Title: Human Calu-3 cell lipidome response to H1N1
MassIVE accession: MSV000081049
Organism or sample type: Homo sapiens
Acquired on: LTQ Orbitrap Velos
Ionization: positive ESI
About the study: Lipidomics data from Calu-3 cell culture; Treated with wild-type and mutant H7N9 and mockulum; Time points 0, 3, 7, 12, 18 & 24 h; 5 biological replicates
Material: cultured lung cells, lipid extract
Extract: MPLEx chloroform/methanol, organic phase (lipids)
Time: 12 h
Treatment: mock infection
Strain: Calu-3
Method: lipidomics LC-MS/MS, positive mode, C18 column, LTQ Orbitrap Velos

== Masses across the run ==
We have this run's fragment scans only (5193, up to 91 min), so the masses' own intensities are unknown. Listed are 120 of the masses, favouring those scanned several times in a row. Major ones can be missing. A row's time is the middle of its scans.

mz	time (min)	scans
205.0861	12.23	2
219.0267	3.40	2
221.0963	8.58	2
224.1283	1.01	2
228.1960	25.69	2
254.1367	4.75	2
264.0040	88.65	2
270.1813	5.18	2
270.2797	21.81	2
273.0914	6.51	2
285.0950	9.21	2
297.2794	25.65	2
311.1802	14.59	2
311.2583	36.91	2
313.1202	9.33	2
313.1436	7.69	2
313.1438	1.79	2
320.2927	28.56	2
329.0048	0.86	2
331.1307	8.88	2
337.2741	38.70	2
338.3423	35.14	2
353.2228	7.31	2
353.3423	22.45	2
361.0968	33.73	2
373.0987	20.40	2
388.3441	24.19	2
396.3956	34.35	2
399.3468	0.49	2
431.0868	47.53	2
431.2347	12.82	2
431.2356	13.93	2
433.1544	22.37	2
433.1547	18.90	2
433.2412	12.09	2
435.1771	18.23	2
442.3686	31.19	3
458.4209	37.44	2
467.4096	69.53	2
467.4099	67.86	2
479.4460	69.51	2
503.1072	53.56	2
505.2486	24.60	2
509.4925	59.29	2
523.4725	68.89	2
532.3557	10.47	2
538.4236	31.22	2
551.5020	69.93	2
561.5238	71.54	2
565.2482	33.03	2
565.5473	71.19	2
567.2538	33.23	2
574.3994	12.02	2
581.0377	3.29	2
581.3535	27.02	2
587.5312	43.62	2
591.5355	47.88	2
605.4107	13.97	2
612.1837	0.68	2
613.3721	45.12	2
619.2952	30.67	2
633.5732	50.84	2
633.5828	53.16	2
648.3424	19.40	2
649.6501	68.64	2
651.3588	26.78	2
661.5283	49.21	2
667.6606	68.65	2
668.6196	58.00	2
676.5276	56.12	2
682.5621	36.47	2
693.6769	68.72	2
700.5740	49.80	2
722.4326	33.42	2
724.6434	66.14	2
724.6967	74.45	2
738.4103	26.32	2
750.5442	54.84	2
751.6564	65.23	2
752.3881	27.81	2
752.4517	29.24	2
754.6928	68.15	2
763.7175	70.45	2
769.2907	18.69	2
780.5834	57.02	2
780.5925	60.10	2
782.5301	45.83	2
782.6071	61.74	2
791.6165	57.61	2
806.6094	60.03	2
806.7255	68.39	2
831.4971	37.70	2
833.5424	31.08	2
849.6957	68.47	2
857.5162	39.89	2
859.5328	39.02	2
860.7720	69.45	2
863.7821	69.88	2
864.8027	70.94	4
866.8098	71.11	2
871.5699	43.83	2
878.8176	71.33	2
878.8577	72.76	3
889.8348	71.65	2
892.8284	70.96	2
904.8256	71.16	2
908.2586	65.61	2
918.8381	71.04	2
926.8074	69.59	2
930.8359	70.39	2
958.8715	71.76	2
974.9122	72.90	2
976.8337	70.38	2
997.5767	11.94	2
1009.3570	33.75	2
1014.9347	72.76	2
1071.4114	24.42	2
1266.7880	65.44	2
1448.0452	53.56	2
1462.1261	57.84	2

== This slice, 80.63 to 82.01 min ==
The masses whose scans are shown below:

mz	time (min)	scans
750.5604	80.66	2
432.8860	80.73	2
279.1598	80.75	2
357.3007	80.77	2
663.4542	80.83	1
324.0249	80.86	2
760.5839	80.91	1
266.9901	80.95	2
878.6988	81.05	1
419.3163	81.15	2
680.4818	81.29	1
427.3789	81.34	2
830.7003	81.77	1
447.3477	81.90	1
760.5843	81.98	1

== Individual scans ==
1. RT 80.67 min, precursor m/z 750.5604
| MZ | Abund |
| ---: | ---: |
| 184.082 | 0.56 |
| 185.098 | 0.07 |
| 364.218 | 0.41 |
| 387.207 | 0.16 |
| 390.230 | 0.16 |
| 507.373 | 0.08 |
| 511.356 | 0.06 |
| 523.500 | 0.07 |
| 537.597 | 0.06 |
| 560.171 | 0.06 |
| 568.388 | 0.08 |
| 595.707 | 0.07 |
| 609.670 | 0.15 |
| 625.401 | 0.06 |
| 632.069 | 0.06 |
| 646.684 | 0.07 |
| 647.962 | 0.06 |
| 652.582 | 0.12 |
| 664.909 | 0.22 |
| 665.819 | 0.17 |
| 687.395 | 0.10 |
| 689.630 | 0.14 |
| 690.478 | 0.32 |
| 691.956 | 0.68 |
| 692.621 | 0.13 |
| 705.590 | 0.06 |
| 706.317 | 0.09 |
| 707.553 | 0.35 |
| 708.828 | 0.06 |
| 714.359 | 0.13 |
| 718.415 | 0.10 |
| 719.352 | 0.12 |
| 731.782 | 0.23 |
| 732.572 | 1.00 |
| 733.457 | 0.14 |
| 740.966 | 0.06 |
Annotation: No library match. Formula: undetermined. Mass differences fit HNCO to 707.553, H3PO4 to 652.582.

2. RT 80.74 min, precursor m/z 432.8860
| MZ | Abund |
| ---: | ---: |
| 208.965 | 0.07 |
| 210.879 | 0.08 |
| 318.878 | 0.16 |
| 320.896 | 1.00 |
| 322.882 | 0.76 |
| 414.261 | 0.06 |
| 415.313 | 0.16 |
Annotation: Reads as inorganic or metal-containing ion. Estimated probability 0.80.

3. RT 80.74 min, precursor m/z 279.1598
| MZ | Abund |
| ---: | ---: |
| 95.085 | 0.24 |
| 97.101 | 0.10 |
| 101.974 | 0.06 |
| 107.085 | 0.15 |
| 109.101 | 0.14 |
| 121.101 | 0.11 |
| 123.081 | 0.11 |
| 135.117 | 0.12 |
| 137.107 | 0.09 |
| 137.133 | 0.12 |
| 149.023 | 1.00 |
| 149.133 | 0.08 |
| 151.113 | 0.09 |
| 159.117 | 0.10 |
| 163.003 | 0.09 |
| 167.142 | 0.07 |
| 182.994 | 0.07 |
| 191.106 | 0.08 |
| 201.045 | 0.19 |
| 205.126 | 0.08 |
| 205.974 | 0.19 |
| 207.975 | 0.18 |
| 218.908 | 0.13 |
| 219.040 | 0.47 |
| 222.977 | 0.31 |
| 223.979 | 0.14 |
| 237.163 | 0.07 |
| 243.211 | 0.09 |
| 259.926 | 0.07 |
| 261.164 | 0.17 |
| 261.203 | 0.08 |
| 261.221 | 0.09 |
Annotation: Tentative composition C16H23O4+. Estimated probability 0.84. Class: Benzene and substituted derivatives.
Peaks: 95.085 C7H11+ | 97.101 C7H13+ | 107.085 C8H11+ | 109.101 C8H13+ | 121.101 C9H13+ | 123.081 C8H11O+ | 135.117 C10H15+ | 137.133 C10H17+ | 149.023 C8H5O3+ | 149.133 C11H17+ | 159.117 C12H15+ | 167.142 C11H19O+ | 191.106 C12H15O2+ loss of C4H8O2

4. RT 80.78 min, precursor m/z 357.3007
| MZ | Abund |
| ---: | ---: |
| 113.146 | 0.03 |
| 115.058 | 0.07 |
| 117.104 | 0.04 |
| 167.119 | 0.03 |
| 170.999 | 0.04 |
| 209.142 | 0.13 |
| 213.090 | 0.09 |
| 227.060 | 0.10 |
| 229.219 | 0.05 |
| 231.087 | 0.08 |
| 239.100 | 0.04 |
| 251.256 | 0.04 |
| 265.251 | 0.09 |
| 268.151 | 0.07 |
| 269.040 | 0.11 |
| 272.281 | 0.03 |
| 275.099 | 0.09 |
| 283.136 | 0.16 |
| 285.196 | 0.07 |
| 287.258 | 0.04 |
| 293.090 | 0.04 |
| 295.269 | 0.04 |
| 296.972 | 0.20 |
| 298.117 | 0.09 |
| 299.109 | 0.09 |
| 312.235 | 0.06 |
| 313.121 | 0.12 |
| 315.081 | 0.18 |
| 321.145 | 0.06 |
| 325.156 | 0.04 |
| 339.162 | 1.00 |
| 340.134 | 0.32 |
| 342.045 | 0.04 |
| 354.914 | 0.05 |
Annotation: Tentative composition C21H41O4+. A better scan would help confirm this.

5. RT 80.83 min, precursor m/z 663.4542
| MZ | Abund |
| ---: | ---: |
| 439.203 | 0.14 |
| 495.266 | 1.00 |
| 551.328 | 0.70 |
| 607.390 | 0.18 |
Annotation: Likely Tris(2,4-di-tert-butylphenyl)phosphate, CC(C)(C)c1ccc(OP(=O)(Oc2ccc(C(C)(C)C)cc2C(C)(C)C)Oc2ccc(C(C)(C)C)cc2C(C)(C)C)c(C(C)(C)C)c1 (C42H63O4P, [M+H]+). Estimated probability 0.80. Class: Organic phosphoric acids and derivatives.
Peaks: 439.203 C26H32O4P+ | 495.266 C30H40O4P+ | 551.328 C34H48O4P+ | 607.390 C38H56O4P+ loss of C4H8
Chance of each structure for C42H63O4P [M+H]+: Tris(2,4-di-tert-butylphenyl)phosphate, CC(C)(C)c1ccc(OP(=O)(Oc2ccc(C(C)(C)C)cc2C(C)(C)C)Oc2ccc(C(C)(C)C)cc2C(C)(C)C)c(C(C)(C)C)c1, p=0.80 | tris(3,5-ditert-butylphenyl) phosphate, CC(C)(C)c1cc(OP(=O)(Oc2cc(C(C)(C)C)cc(C(C)(C)C)c2)Oc2cc(C(C)(C)C)cc(C(C)(C)C)c2)cc(C(C)(C)C)c1, p=0.04 | none of these, p=0.16

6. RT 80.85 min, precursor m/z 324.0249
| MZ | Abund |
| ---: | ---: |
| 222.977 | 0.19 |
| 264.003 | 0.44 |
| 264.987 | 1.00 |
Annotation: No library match. Ranked ion formulas (unconfirmed): C11H12NNaO7P+, score 0.24; C6H16NO10P2+, score 0.09. Mass differences fit C2H4O2 to 264.003.

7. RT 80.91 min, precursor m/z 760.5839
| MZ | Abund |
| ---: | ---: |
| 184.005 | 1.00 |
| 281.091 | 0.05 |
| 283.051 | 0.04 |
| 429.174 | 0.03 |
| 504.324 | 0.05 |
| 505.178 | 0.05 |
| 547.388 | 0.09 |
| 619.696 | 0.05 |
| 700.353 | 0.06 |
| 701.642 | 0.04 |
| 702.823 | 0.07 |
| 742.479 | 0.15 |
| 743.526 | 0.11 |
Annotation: The ion is C42H83NO8P+. A better scan would help confirm this.

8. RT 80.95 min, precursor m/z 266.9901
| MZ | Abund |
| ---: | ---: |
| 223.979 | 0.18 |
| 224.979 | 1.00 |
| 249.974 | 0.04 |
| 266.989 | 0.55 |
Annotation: Reads as inorganic or metal-containing ion. Estimated probability 0.80.

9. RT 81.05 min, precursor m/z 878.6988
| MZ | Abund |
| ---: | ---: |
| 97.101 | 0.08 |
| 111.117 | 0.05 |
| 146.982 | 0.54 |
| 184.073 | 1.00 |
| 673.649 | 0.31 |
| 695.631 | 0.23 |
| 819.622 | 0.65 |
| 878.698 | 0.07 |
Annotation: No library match. Formula: undetermined. Mass differences fit C3H9N to 819.622. Low-mass fragments fit 97.101 C7H13+.

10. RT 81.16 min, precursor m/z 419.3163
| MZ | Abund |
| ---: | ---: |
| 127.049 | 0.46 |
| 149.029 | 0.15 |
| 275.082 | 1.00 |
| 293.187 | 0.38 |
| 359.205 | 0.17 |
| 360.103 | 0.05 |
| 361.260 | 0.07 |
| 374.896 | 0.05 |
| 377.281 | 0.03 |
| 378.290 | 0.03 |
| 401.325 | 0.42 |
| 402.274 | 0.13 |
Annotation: Tentative composition C26H43O4+. A better scan would help confirm this. Some main peaks are unassigned, so the spectrum may be mixed.

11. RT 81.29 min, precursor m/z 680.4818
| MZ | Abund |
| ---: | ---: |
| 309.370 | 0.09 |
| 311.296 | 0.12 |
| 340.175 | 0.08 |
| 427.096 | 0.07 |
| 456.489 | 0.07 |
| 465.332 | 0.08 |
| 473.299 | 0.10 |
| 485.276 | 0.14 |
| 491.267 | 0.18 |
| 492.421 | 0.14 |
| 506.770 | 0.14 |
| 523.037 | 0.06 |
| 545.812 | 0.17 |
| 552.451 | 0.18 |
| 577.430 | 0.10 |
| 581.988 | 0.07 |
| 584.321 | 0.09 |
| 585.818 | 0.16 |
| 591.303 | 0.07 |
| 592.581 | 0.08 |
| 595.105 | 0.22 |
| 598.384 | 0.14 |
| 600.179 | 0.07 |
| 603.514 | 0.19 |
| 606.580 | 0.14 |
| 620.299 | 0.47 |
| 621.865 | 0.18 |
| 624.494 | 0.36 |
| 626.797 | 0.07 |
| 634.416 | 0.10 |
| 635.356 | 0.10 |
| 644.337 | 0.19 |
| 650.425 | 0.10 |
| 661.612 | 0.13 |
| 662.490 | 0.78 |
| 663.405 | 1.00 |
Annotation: Tentative composition C42H67NO4P+. This ion alone may not settle the call.

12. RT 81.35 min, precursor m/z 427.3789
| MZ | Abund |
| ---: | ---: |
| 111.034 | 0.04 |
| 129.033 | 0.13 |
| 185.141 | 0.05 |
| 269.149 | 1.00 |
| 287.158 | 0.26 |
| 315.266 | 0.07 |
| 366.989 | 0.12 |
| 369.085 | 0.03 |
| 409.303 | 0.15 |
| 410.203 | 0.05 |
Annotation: The ion is C26H51O4+. A better scan would help confirm this. Some main peaks are unassigned, so the spectrum may be mixed.

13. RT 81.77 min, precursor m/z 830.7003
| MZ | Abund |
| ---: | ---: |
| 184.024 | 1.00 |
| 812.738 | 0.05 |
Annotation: Tentative composition C48H97NO7P+.

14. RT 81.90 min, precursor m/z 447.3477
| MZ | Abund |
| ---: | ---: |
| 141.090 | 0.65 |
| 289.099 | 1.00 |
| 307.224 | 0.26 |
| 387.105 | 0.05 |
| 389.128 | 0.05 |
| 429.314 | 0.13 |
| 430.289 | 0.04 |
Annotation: Tentative composition C28H47O4+. A better scan would help confirm this.

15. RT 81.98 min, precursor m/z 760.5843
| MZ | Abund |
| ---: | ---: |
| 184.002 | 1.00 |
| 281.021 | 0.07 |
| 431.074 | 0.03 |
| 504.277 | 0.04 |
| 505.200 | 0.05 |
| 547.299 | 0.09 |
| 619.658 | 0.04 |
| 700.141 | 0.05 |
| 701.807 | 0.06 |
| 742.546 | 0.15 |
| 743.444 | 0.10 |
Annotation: A weak lead: PC 34:1, C42H82NO8P, [M+H]+. Estimated probability 0.58.
Peaks: 184.002 C3H7NO6P+

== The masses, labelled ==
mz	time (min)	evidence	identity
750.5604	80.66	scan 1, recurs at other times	unlabelled (perhaps background, or a peak's tail)
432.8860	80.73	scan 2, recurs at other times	probably an inorganic or metal-containing ion (perhaps background, or a peak's tail)
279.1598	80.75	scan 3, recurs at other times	tentatively C16H23O4+ (perhaps background, or a peak's tail)
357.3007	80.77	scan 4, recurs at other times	tentatively C21H41O4+ (perhaps background, or a peak's tail)
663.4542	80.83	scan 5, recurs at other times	likely Tris(2,4-di-tert-butylphenyl)phosphate, C42H63O4P [M+H]+, usually a lab contaminant (perhaps background, or a peak's tail)
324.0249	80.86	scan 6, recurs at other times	unlabelled (perhaps background, or a peak's tail)
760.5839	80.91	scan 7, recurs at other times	probably C42H83NO8P+ (perhaps background, or a peak's tail)
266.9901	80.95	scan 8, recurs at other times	probably an inorganic or metal-containing ion (perhaps background, or a peak's tail)
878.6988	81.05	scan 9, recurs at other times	unlabelled (perhaps background, or a peak's tail)
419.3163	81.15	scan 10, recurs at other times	tentatively C26H43O4+ (the spectrum may be mixed) (perhaps background, or a peak's tail)
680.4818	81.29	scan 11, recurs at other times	tentatively C42H67NO4P+ (perhaps background, or a peak's tail)
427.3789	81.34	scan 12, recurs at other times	probably C26H51O4+ (the spectrum may be mixed) (perhaps background, or a peak's tail)
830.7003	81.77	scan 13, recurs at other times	tentatively C48H97NO7P+ (perhaps background, or a peak's tail)
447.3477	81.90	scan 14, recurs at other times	tentatively C28H47O4+ (perhaps background, or a peak's tail)
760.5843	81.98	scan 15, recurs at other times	tentatively PC 34:1, C42H82NO8P [M+H]+ (perhaps background, or a peak's tail)